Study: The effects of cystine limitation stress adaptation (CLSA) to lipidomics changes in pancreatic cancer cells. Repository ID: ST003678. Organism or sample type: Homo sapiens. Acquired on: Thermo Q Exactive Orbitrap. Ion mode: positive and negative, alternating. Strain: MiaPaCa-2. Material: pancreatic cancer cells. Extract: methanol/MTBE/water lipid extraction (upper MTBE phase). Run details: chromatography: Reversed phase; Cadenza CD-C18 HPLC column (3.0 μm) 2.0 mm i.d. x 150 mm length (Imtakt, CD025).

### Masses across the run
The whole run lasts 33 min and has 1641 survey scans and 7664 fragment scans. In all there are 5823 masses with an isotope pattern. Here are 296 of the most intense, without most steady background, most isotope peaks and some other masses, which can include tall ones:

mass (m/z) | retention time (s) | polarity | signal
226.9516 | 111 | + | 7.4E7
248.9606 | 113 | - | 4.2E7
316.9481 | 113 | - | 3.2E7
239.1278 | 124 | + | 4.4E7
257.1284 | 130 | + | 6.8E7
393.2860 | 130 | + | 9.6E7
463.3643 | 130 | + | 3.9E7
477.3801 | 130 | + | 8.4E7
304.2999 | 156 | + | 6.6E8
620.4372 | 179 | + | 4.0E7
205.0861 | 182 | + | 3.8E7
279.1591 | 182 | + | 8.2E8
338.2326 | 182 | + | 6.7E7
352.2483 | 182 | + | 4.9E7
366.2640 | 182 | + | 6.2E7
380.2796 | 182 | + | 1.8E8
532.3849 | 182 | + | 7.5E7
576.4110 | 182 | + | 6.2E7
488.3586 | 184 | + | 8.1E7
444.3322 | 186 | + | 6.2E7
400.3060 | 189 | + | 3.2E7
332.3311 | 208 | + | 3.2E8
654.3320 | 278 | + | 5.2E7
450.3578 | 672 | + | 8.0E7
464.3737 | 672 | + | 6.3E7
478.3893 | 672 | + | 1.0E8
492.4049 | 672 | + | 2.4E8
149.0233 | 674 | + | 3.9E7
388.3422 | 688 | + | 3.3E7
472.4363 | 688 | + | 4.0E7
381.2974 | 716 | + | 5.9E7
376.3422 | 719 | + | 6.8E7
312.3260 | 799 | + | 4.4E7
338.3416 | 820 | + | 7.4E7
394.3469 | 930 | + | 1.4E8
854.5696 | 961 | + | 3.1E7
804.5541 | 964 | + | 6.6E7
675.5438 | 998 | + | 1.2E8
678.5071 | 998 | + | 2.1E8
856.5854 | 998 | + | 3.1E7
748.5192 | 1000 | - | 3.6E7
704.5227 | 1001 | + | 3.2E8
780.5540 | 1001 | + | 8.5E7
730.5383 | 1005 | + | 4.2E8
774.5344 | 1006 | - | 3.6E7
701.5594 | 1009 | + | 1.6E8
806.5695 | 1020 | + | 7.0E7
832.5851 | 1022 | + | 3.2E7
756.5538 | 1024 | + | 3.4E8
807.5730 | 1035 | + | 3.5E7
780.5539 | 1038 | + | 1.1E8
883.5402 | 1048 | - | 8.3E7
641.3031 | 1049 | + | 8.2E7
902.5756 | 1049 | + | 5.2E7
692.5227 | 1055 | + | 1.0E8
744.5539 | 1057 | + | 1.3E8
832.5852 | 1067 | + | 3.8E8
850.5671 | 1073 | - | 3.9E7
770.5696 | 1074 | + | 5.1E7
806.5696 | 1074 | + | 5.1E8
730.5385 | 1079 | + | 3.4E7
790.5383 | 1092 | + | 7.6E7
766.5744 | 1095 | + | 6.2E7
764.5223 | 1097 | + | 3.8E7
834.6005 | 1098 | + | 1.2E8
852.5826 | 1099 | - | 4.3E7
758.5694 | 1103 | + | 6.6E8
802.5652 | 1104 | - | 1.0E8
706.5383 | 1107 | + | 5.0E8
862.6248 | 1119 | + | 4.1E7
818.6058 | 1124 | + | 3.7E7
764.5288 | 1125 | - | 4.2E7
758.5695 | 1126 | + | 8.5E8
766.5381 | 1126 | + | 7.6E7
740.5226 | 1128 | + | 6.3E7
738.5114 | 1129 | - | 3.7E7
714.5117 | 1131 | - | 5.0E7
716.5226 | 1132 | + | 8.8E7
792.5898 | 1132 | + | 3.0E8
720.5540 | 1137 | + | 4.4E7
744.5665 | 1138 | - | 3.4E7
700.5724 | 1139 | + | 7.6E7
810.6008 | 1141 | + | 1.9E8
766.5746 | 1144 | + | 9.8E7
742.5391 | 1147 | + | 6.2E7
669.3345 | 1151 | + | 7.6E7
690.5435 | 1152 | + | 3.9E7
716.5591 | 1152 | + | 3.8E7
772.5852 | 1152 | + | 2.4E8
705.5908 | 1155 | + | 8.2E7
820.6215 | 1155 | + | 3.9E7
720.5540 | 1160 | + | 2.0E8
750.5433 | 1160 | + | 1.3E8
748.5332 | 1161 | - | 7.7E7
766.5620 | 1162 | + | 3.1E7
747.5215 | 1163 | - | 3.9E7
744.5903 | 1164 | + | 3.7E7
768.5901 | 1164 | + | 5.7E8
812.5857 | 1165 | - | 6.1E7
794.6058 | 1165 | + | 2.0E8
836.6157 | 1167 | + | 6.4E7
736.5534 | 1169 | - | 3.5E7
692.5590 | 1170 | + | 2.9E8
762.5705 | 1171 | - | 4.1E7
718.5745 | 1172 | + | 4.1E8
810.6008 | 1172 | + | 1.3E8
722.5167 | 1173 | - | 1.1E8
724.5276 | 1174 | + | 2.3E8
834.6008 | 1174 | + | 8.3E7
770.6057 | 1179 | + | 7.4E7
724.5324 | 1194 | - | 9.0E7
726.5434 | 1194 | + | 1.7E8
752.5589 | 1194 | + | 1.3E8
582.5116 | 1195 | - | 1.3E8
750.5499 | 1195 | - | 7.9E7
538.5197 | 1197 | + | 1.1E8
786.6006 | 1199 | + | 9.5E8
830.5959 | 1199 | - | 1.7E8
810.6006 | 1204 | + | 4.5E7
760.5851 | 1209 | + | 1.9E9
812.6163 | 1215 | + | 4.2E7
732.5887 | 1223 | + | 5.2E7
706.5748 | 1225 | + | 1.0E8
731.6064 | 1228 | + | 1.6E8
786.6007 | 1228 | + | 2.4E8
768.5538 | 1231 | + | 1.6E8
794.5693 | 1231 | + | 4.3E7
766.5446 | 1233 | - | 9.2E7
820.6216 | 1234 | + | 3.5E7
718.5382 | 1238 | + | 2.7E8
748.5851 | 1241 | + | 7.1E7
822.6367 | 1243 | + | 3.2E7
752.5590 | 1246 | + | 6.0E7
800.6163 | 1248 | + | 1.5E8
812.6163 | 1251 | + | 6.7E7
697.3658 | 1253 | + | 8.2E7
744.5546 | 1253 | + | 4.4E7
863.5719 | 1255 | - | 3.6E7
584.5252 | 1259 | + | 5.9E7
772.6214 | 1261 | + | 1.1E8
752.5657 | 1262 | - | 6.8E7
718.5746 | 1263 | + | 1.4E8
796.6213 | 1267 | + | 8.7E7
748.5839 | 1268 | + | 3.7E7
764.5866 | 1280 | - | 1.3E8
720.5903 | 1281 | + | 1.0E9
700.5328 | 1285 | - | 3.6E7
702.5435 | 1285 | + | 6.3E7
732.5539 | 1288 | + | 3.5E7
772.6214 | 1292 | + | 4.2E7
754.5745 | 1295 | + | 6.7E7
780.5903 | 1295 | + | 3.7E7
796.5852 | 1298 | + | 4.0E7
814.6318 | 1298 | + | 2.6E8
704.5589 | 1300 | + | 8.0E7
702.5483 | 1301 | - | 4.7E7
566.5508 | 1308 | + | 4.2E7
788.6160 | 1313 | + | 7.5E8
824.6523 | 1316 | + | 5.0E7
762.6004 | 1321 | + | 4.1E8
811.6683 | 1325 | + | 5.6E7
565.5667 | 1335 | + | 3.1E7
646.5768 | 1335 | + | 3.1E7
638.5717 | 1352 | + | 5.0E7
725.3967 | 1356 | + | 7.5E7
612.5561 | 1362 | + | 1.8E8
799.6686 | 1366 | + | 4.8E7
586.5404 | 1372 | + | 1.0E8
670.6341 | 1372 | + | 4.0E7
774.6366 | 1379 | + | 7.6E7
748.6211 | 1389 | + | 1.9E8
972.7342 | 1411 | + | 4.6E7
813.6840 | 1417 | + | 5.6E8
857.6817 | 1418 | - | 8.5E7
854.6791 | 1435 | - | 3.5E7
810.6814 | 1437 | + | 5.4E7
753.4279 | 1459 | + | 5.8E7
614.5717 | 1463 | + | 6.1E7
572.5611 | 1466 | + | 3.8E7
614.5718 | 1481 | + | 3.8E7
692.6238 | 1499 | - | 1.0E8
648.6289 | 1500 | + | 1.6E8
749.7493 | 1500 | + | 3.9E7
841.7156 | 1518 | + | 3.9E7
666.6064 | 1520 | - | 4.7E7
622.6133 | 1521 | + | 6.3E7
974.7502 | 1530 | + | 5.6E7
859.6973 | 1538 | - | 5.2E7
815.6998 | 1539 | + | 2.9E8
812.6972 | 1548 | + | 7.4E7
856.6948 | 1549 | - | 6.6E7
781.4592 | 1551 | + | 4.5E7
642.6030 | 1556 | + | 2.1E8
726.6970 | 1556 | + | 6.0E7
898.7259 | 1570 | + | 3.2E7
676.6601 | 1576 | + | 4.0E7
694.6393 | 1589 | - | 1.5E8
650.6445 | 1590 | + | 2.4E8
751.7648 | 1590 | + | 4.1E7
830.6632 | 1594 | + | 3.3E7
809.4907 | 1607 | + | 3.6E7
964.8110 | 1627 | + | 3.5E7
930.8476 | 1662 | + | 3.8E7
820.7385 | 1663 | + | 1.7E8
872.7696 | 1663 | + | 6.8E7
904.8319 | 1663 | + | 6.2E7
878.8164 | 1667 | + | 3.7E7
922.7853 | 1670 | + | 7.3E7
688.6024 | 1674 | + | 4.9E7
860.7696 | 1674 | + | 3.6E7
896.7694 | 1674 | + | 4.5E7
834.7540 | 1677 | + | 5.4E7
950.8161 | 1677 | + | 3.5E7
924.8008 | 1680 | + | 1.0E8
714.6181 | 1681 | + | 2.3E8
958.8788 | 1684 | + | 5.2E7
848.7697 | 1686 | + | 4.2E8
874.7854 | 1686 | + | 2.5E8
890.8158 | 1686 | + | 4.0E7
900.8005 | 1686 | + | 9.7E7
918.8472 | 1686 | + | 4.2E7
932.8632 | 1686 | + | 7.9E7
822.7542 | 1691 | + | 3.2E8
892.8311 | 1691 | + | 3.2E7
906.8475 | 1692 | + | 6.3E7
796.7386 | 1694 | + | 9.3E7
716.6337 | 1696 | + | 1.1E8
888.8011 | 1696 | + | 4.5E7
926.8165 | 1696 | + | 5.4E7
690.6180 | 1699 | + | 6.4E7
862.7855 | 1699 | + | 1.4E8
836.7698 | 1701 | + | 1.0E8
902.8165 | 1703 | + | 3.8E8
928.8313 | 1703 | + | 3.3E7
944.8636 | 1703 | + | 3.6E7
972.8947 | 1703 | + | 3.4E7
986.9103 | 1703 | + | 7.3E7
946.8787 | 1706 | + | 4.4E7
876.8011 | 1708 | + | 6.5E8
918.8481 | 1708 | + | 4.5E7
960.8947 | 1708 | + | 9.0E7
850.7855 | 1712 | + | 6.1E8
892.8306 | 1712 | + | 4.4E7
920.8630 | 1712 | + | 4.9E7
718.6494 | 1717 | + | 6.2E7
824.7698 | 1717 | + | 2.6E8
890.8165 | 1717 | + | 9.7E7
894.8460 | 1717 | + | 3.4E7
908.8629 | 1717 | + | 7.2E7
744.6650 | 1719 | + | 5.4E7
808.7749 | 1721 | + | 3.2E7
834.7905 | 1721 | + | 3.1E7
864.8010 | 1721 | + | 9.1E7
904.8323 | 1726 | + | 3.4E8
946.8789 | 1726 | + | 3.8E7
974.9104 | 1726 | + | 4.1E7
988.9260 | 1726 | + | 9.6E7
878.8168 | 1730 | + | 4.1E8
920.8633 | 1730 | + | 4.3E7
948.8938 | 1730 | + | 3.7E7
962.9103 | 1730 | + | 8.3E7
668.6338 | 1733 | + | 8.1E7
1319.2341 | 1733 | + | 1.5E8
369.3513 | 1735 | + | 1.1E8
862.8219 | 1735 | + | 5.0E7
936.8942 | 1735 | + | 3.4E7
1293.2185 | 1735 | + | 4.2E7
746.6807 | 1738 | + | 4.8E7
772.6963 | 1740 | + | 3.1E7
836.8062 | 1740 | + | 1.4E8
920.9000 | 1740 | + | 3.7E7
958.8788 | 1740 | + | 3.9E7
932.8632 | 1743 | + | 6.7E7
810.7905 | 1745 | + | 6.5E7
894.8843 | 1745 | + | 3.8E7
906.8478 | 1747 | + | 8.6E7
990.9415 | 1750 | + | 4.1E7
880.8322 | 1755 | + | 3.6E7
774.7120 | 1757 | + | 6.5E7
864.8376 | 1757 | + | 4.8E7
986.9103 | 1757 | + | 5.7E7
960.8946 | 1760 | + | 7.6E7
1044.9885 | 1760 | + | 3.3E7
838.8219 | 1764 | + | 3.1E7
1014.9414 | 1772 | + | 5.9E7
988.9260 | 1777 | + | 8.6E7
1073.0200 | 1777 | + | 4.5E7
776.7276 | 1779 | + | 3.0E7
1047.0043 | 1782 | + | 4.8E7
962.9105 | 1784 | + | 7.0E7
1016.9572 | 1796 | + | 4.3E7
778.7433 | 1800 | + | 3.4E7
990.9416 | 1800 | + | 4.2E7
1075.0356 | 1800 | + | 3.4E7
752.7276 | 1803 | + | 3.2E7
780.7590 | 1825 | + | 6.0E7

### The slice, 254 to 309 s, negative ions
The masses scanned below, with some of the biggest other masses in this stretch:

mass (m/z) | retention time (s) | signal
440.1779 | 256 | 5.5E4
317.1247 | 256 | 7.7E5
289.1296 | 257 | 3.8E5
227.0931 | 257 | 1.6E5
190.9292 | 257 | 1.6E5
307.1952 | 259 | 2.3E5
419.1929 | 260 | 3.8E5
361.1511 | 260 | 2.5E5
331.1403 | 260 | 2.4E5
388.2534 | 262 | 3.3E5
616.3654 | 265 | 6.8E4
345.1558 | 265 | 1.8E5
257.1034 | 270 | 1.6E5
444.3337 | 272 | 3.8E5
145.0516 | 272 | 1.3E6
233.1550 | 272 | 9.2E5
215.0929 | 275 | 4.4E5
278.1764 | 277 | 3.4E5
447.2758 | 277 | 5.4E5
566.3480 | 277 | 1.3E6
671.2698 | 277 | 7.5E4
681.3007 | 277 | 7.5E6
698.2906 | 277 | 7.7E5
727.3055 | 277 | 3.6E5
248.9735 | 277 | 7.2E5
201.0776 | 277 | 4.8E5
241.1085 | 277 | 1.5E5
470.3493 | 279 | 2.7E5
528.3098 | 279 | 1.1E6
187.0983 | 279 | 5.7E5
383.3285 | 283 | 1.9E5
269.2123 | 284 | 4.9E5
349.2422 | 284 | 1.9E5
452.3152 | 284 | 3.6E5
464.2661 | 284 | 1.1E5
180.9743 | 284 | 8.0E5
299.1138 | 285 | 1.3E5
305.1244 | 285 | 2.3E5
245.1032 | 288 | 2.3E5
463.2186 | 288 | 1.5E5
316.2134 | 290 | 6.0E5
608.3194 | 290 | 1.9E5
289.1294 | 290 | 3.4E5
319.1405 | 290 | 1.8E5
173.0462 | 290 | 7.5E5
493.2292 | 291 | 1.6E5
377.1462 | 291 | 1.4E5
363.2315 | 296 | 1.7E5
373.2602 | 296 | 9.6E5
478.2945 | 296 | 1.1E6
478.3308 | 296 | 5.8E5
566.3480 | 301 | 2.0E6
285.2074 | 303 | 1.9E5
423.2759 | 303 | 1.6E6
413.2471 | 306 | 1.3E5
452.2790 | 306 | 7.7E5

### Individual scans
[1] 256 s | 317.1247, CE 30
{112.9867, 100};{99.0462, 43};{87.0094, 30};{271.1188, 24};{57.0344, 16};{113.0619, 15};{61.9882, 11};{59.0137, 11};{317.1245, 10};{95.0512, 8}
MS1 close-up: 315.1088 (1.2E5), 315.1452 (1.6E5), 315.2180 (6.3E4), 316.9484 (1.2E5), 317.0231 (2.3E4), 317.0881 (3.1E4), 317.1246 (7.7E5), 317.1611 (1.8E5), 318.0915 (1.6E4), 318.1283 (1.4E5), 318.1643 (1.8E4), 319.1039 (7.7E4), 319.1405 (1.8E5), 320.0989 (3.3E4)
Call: Ion formula probably C14H21O8-. This ion alone may not settle the call.
Annotated peaks: 317.1245 precursor | 271.1188 C13H19O6- loss of CH2O2 | 113.0619 C6H9O2- | 99.0462 C5H7O2- | 95.0512 C6H7O- | 87.0094 C3H3O3- | 59.0137 C2H3O2- | 57.0344 C3H5O-

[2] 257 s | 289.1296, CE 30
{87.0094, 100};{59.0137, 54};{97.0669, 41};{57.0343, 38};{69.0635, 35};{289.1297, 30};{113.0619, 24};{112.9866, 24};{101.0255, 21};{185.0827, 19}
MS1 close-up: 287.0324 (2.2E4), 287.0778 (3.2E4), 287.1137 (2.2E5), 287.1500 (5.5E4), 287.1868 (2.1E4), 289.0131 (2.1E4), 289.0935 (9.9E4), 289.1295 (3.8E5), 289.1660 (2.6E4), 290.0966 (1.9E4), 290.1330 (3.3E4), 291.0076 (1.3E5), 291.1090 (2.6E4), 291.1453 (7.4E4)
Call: Ion formula probably C13H21O7-.
Annotated peaks: 289.1297 precursor | 185.0827 C9H13O4- | 101.0255 C4H5O3- | 97.0669 C6H9O- | 87.0094 C3H3O3- | 59.0137 C2H3O2- | 57.0343 C3H5O-

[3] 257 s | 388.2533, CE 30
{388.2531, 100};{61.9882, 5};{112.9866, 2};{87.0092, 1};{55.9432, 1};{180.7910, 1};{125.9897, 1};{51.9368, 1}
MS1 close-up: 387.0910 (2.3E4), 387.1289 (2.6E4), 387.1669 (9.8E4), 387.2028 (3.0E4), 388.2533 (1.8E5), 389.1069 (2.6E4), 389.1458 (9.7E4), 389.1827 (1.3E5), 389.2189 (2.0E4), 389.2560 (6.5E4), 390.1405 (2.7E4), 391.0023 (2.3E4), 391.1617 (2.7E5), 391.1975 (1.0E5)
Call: Ion formula probably C20H38NO4S-.
Annotated peaks: 388.2531 precursor | 87.0092 C3H3O3-

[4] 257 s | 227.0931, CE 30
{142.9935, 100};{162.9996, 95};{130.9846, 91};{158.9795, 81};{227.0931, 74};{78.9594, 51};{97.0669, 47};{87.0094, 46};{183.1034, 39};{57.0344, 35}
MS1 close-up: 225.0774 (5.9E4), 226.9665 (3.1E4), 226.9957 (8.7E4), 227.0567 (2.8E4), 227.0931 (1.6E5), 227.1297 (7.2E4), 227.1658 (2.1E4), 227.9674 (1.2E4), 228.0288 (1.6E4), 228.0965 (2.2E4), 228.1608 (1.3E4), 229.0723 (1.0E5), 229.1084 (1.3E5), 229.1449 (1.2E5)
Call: Ion formula probably C11H15O5-. This ion alone may not settle the call. The spectrum may be mixed.

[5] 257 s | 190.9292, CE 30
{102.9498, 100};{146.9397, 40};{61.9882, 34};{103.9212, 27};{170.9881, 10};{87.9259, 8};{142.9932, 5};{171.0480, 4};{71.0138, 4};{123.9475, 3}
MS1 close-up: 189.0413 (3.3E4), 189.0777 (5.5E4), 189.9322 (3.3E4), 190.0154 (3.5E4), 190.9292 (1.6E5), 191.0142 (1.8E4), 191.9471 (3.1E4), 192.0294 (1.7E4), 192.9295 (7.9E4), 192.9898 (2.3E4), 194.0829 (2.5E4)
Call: Reads as inorganic or metal-containing ion.

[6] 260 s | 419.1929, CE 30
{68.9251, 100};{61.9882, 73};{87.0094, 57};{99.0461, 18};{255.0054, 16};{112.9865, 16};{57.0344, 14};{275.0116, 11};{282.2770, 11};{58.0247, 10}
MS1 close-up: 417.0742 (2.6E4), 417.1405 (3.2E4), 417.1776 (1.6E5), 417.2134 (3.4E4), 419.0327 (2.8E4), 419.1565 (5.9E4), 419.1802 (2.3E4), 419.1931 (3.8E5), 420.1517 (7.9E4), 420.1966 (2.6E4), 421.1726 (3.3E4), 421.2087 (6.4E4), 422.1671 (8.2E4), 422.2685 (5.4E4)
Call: Ion formula probably C19H31O10-. This spectrum alone may not be enough to confirm it. Some main peaks are unassigned, so the spectrum may be mixed.

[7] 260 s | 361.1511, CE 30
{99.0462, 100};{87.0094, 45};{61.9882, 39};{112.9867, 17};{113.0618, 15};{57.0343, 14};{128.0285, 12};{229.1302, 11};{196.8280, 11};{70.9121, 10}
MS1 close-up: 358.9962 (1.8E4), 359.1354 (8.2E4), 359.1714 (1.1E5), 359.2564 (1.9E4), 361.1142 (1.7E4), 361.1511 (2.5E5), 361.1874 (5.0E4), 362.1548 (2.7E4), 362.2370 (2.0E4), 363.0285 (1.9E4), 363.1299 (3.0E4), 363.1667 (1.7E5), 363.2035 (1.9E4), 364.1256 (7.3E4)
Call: Low-mass fragments fit 87.0094 C3H3O3-, 57.0343 C3H5O-.

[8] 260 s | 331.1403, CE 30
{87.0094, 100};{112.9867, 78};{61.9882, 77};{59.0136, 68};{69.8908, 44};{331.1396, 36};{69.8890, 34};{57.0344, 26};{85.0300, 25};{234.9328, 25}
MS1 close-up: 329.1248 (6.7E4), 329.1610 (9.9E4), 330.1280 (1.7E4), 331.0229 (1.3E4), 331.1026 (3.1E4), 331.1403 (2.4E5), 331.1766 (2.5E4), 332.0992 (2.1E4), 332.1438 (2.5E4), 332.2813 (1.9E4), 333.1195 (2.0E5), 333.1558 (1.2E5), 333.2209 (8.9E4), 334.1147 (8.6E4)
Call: Low-mass fragments fit 87.0094 C3H3O3-, 85.0300 C4H5O2-, 59.0136 C2H3O2-, 57.0344 C3H5O-.

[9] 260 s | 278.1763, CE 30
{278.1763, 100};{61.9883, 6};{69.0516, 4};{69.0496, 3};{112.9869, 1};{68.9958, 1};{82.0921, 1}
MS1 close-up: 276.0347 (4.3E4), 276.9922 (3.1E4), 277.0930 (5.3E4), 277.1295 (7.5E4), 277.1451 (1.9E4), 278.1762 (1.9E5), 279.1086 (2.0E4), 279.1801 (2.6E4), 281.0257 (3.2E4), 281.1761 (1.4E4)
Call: Ion formula probably C16H24NO3-.

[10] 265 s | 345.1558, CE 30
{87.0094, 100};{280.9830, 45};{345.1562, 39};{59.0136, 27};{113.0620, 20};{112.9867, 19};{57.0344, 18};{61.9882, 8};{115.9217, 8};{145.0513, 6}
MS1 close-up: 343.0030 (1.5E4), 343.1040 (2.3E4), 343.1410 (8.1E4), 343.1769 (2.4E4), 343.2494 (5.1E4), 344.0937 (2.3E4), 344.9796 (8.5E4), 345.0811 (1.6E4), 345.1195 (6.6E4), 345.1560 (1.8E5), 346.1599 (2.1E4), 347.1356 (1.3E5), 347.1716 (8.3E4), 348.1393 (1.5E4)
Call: Ion formula probably C16H25O8-. This spectrum alone may not be enough to confirm it.
Annotated peaks: 345.1562 precursor | 145.0513 C6H9O4- | 87.0094 C3H3O3- | 59.0136 C2H3O2- | 57.0344 C3H5O-

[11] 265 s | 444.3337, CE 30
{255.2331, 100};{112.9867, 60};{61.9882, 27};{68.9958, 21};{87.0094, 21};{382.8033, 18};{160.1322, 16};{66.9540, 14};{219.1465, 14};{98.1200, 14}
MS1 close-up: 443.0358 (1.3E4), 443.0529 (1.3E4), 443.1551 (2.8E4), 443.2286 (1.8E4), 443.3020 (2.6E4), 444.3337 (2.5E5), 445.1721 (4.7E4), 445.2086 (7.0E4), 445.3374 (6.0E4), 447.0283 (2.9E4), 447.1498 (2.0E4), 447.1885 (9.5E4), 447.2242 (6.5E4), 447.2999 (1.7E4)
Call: Ion formula probably C24H46NO6-. A better scan would help confirm this.

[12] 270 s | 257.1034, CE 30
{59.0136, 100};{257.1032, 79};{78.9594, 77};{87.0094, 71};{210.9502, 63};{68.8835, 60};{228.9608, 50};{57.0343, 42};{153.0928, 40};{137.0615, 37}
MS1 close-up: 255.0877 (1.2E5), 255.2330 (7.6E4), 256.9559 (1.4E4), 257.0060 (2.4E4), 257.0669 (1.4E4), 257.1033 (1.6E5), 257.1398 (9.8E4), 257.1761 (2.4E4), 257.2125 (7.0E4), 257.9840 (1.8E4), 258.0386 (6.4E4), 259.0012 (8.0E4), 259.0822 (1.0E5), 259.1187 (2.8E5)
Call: Ion formula probably C12H17O6-. This ion alone may not settle the call. The spectrum may be mixed.
Annotated peaks: 257.1032 precursor | 153.0928 C9H13O2- | 137.0615 C8H9O2- | 87.0094 C3H3O3- | 59.0136 C2H3O2- | 57.0343 C3H5O-

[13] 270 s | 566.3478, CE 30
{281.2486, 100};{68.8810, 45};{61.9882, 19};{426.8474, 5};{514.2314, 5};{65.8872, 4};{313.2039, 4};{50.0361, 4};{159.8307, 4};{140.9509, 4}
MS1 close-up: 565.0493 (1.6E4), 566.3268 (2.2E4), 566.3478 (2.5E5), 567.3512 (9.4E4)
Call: Ion formula probably C27H53NO9P-.
Annotated peaks: 313.2039 C17H29O5- | 281.2486 C18H33O2-

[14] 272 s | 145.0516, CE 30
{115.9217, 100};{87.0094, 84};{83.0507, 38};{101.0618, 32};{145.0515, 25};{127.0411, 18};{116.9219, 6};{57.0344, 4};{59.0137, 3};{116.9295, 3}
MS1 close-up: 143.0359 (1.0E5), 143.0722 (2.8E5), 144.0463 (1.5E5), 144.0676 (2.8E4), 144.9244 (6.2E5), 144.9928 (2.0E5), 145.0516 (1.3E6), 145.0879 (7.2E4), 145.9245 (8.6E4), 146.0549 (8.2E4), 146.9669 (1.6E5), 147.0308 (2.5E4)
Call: Ion formula probably C6H9O4-.
Annotated peaks: 145.0515 precursor | 127.0411 C6H7O3- loss of H2O | 101.0618 C5H9O2- loss of CO2 | 87.0094 C3H3O3- loss of C3H6O | 83.0507 C5H7O- loss of CH2O3

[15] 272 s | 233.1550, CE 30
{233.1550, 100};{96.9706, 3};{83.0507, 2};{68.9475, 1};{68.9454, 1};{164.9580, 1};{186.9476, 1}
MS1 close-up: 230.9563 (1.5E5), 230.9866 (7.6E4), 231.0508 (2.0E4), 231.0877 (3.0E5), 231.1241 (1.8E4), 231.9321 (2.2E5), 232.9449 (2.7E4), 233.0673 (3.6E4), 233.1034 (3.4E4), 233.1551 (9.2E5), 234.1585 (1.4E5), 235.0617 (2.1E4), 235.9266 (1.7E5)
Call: Ion formula probably C15H21O2-.

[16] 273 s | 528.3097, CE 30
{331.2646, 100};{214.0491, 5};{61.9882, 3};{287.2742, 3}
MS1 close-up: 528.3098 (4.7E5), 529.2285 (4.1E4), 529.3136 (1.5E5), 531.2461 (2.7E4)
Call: Level 3: LPE 22:4 | C27H48NO7P | [M-H]-.
Annotated peaks: 331.2646 C22H35O2- | 214.0491 C5H13NO6P-

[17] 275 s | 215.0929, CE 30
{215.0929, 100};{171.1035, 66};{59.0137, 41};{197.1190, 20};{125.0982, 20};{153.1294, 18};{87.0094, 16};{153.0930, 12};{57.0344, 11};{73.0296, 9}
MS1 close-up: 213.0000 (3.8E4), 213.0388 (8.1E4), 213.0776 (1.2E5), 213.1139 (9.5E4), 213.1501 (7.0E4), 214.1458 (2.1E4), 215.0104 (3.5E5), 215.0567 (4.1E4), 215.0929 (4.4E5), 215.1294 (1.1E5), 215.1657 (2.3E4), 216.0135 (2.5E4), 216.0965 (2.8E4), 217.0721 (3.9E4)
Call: Ion formula probably C10H15O5-. The spectrum may be mixed.
Annotated peaks: 215.0929 precursor | 171.1035 C9H15O3- loss of CO2 | 153.0930 C9H13O2- loss of CH2O3 | 125.0982 C8H13O- loss of C2H2O4 | 87.0094 C3H3O3- | 73.0296 C3H5O2- | 59.0137 C2H3O2- | 57.0344 C3H5O-

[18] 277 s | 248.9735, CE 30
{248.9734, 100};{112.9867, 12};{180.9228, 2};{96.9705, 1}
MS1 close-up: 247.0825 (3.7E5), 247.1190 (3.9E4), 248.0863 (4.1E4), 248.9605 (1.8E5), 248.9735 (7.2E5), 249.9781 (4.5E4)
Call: Reads as inorganic or metal-containing ion. A better scan would help confirm this.

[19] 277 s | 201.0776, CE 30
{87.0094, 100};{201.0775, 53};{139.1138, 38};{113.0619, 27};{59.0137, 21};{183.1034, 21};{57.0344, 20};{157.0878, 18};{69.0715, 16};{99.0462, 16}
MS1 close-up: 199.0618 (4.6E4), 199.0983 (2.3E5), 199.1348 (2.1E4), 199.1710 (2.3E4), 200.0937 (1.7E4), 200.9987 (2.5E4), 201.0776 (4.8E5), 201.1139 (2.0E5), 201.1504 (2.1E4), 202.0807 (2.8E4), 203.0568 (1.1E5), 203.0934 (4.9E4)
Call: Ion formula probably C9H13O5-.
Annotated peaks: 201.0775 precursor | 157.0878 C8H13O3- loss of CO2 | 99.0462 C5H7O2- | 87.0094 C3H3O3- | 69.0715 C5H9- | 59.0137 C2H3O2- | 57.0344 C3H5O-

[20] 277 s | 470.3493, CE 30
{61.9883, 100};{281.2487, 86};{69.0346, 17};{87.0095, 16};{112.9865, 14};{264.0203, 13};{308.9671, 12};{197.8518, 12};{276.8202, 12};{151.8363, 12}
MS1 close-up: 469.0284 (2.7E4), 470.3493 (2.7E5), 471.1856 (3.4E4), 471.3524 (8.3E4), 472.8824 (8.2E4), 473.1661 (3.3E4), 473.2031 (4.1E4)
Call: Ion formula probably C26H48NO6-.
Annotated peaks: 281.2487 C18H33O2- | 87.0095 C3H3O3- | 69.0346 C4H5O-

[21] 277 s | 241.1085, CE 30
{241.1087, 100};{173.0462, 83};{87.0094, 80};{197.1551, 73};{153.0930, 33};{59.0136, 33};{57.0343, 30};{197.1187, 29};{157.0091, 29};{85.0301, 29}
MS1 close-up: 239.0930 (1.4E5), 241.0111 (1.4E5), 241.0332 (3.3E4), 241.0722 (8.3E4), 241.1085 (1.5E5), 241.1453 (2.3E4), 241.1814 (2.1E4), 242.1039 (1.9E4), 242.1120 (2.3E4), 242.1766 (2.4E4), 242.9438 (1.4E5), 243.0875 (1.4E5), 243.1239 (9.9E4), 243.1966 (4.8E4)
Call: Ion formula probably C12H17O5-. This ion alone may not settle the call. The spectrum may be mixed.
Annotated peaks: 241.1087 precursor | 197.1187 C11H17O3- loss of CO2 | 173.0462 C7H9O5- loss of C5H8 | 153.0930 C9H13O2- loss of C3H4O3 | 87.0094 C3H3O3- | 85.0301 C4H5O2- | 59.0136 C2H3O2- | 57.0343 C3H5O-

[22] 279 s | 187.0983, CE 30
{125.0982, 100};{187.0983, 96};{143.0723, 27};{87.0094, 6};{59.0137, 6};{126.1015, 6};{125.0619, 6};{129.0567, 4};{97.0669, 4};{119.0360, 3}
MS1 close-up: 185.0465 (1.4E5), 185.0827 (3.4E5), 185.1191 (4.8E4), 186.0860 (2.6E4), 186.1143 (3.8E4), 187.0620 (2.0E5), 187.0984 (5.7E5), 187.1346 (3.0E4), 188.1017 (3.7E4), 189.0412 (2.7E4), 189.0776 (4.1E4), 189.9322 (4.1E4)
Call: Ion formula probably C9H15O4-. This spectrum alone may not be enough to confirm it.
Annotated peaks: 187.0983 precursor | 143.0723 C7H11O3- loss of C2H4O | 129.0567 C6H9O3- loss of C3H6O | 125.0982 C8H13O- loss of CH2O3 | 125.0619 C7H9O2- loss of C2H6O2 | 87.0094 C3H3O3- | 59.0137 C2H3O2-

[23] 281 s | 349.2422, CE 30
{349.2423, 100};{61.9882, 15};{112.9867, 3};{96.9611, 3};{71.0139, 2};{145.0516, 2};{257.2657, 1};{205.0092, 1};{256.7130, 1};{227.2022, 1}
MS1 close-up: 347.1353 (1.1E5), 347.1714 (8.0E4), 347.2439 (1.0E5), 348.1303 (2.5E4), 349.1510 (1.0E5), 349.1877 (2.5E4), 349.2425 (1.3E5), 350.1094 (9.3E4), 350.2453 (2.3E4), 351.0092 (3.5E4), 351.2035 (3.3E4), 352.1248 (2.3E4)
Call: Low-mass fragments fit 71.0139 C3H3O2-. The spectrum may be mixed.

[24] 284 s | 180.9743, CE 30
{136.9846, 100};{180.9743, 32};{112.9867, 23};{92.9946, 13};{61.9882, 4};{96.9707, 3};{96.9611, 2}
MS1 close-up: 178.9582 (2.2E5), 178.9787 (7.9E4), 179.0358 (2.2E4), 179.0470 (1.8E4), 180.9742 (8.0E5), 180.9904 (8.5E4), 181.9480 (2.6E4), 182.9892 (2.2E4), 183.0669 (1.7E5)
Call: Reads as inorganic or metal-containing ion.

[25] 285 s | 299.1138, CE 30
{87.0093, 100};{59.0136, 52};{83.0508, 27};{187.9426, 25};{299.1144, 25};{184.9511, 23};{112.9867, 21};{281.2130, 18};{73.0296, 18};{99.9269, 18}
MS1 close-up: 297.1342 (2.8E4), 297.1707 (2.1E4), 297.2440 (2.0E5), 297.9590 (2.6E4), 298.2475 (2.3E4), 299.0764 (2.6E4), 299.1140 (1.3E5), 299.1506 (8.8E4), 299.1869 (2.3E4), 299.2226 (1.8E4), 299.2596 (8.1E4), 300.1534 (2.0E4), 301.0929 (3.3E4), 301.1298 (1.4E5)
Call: Tentative formulas, best first: C14H19O7-, score 0.57. Under C14H19O7-: peaks explained: 87.0093 C3H3O3-, 83.0508 C5H7O-, 73.0296 C3H5O2-, 59.0136 C2H3O2-. The spectrum may be mixed.

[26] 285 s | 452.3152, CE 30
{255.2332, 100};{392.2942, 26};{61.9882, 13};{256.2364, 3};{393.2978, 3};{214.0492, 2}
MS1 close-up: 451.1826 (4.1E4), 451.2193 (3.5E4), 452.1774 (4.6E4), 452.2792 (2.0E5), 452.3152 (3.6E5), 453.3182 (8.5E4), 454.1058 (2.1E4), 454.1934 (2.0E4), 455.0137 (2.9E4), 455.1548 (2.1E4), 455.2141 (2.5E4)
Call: Precursor ion composition C22H47NO6P-; no structure assigned.
Annotated peaks: 392.2942 C20H43NO4P- loss of C2H4O2 | 255.2332 C16H31O2-

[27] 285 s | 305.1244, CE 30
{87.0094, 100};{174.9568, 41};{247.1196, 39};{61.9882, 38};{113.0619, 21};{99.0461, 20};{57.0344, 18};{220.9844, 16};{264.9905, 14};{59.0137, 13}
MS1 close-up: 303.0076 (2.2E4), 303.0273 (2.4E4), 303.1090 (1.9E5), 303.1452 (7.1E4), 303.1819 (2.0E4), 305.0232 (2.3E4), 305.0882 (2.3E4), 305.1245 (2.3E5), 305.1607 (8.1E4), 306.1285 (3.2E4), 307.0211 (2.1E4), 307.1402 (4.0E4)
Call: Ion formula C13H21O8-; adduct and structure open. This ion alone may not settle the call.
Annotated peaks: 247.1196 C11H19O6- loss of C2H2O2 | 113.0619 C6H9O2- | 99.0461 C5H7O2- | 87.0094 C3H3O3- | 59.0137 C2H3O2- | 57.0344 C3H5O-

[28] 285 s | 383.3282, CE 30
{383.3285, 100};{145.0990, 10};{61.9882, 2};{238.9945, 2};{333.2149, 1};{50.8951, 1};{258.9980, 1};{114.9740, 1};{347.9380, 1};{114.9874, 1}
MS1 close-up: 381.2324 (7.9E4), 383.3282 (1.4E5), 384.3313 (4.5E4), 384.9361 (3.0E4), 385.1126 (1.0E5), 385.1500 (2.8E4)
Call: Ion formula probably C22H43N2O3-.
Annotated peaks: 383.3285 precursor | 145.0990 C6H13N2O2-

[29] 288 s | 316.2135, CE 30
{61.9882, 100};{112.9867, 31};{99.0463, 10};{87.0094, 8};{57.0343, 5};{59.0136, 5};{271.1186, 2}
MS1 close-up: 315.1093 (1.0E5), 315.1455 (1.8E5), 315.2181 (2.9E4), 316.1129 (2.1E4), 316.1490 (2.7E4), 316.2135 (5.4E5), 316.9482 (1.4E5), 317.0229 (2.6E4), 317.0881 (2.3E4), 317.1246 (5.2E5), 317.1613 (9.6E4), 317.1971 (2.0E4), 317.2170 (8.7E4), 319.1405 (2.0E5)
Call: Ion formula probably C16H30NO5-.
Annotated peaks: 87.0094 C3H3O3- | 59.0136 C2H3O2- | 57.0343 C3H5O-

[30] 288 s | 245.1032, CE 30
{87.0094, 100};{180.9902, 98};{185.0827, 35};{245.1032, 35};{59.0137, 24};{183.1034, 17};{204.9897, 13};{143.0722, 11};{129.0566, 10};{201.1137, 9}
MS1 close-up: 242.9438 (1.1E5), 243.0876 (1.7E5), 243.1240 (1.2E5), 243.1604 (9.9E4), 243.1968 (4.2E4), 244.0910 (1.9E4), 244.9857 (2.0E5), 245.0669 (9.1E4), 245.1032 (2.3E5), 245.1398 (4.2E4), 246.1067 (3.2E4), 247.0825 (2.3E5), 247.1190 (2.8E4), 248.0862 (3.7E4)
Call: Ion formula C11H17O6-; adduct and structure open.
Annotated peaks: 245.1032 precursor | 201.1137 C10H17O4- loss of CO2 | 185.0827 C9H13O4- loss of C2H4O2 | 183.1034 C10H15O3- loss of CH2O3 | 143.0722 C7H11O3- | 129.0566 C6H9O3- | 87.0094 C3H3O3- | 59.0137 C2H3O2-

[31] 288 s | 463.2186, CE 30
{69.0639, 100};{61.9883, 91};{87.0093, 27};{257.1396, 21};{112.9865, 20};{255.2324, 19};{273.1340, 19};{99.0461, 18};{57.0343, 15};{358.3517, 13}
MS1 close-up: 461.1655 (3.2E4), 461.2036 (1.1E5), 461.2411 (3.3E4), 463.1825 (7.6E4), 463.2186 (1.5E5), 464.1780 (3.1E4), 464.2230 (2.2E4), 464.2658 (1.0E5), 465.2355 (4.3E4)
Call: Low-mass fragments fit 87.0093 C3H3O3-, 57.0343 C3H5O-.

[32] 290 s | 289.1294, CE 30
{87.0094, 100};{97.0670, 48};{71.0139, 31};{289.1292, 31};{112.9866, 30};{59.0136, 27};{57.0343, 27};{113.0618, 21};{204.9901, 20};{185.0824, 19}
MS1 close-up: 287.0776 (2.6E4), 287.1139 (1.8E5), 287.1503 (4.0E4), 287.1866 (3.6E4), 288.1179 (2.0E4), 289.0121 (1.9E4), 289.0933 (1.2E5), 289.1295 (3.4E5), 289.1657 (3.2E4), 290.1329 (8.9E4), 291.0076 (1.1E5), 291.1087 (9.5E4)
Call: Ion formula probably C13H21O7-.
Annotated peaks: 289.1292 precursor | 185.0824 C9H13O4- | 113.0618 C6H9O2- | 97.0670 C6H9O- | 87.0094 C3H3O3- | 71.0139 C3H3O2- | 59.0136 C2H3O2- | 57.0343 C3H5O-

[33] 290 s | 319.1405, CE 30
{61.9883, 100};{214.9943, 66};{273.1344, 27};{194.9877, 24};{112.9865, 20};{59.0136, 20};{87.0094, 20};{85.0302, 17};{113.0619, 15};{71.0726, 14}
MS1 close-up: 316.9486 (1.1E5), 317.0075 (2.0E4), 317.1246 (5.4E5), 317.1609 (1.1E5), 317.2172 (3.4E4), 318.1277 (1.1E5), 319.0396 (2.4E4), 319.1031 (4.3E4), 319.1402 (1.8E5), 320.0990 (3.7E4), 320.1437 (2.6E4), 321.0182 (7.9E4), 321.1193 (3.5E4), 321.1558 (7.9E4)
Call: Losses from the precursor: CH2O2 to 273.1344. Low-mass fragments fit 87.0094 C3H3O3-, 85.0302 C4H5O2-, 59.0136 C2H3O2-.

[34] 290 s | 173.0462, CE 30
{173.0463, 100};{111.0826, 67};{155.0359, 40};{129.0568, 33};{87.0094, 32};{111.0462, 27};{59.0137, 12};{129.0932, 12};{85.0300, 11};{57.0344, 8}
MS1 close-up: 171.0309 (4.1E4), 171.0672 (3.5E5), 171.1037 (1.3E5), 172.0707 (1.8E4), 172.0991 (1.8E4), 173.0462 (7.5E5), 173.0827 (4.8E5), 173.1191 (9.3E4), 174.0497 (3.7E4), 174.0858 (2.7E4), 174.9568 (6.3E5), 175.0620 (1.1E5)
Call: Ion formula C7H9O5-; adduct and structure open.
Annotated peaks: 173.0463 precursor | 155.0359 C7H7O4- loss of H2O | 129.0568 C6H9O3- loss of CO2 | 111.0462 C6H7O2- loss of CH2O3 | 87.0094 C3H3O3- loss of C4H6O2 | 85.0300 C4H5O2- loss of C3H4O3 | 59.0137 C2H3O2- | 57.0344 C3H5O-

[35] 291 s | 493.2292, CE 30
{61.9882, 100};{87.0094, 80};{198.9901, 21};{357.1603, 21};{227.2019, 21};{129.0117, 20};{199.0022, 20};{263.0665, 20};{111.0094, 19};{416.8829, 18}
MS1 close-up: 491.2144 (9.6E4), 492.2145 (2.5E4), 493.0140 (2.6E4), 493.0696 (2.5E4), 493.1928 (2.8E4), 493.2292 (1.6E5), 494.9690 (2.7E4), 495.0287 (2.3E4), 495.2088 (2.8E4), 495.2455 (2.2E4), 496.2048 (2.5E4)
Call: Low-mass fragments fit 111.0094 C5H3O3-, 87.0094 C3H3O3-.

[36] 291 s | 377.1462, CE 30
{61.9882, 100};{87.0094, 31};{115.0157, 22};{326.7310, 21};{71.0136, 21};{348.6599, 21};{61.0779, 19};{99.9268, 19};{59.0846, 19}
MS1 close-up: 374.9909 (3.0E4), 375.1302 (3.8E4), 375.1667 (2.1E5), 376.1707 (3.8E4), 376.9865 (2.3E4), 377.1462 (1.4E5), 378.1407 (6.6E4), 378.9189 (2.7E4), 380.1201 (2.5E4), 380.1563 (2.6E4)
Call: Low-mass fragments fit 87.0094 C3H3O3-, 71.0136 C3H3O2-, 61.0779 C2H9N2-. Tentative formulas, best first: C17H21N4O6-, score 0.23.

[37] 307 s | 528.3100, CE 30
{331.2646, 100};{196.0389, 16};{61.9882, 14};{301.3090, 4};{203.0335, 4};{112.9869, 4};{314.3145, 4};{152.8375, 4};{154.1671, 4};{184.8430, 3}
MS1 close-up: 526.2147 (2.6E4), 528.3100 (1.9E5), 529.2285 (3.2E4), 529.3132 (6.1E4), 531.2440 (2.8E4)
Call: Level 3: LPE 22:4 | C27H48NO7P | [M-H]-.
Annotated peaks: 331.2646 C22H35O2- | 196.0389 C5H11NO5P-

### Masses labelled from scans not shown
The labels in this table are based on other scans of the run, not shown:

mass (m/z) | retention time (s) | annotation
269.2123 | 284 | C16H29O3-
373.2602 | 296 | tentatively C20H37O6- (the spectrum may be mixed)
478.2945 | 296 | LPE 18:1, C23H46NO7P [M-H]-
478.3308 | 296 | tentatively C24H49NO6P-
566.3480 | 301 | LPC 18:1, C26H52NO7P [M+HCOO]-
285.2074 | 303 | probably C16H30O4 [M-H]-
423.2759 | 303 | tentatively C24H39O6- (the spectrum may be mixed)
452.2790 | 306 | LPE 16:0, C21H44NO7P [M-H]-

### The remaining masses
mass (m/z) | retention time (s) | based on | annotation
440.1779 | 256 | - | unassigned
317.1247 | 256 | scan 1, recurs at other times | tentatively C14H21O8- (perhaps background, or a peak's tail)
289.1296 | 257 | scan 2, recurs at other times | tentatively C13H21O7- (perhaps background, or a peak's tail)
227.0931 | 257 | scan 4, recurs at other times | tentatively C11H15O5- (the spectrum may be mixed) (perhaps background, or a peak's tail)
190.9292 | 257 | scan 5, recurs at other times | probably an inorganic or metal-containing ion (perhaps background, or a peak's tail)
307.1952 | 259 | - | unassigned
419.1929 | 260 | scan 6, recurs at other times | tentatively C19H31O10- (the spectrum may be mixed) (perhaps background, or a peak's tail)
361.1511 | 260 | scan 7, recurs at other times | unassigned (perhaps background, or a peak's tail)
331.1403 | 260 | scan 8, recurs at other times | unassigned (perhaps background, or a peak's tail)
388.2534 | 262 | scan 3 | tentatively C20H38NO4S-
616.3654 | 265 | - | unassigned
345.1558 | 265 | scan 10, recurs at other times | tentatively C16H25O8- (perhaps background, or a peak's tail)
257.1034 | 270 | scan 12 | tentatively C12H17O6- (the spectrum may be mixed)
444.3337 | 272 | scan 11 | tentatively C24H46NO6-
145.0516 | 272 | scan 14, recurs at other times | tentatively C6H9O4- (perhaps background, or a peak's tail)
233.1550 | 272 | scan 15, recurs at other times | tentatively C15H21O2- (perhaps background, or a peak's tail)
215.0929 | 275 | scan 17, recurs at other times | tentatively C10H15O5- (the spectrum may be mixed) (perhaps background, or a peak's tail)
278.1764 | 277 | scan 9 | tentatively C16H24NO3-
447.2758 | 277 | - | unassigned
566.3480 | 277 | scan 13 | tentatively C27H53NO9P-
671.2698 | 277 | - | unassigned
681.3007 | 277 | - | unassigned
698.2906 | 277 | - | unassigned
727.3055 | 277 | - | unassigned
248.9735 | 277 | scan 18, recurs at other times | probably an inorganic or metal-containing ion (perhaps background, or a peak's tail)
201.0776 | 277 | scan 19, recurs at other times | tentatively C9H13O5- (perhaps background, or a peak's tail)
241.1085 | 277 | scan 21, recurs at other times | tentatively C12H17O5- (the spectrum may be mixed) (perhaps background, or a peak's tail)
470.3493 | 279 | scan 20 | tentatively C26H48NO6-
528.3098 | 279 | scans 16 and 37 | LPE 22:4, C27H48NO7P [M-H]-
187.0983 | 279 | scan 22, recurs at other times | tentatively C9H15O4- (perhaps background, or a peak's tail)
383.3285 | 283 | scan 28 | tentatively C22H43N2O3-
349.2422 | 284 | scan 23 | unassigned
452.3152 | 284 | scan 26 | C22H47NO6P-
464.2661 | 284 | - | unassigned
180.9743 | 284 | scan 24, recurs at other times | probably an inorganic or metal-containing ion (perhaps background, or a peak's tail)
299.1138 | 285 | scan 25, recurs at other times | unassigned (perhaps background, or a peak's tail)
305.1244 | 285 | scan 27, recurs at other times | probably C13H21O8- (perhaps background, or a peak's tail)
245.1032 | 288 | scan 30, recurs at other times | C11H17O6- (perhaps background, or a peak's tail)
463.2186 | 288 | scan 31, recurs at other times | unassigned (perhaps background, or a peak's tail)
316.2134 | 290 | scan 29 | tentatively C16H30NO5-
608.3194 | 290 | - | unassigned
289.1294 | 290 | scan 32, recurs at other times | tentatively C13H21O7- (perhaps background, or a peak's tail)
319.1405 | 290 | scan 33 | unassigned
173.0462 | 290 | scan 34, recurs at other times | C7H9O5- (perhaps background, or a peak's tail)
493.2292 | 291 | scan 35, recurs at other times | unassigned (perhaps background, or a peak's tail)
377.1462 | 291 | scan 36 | unassigned
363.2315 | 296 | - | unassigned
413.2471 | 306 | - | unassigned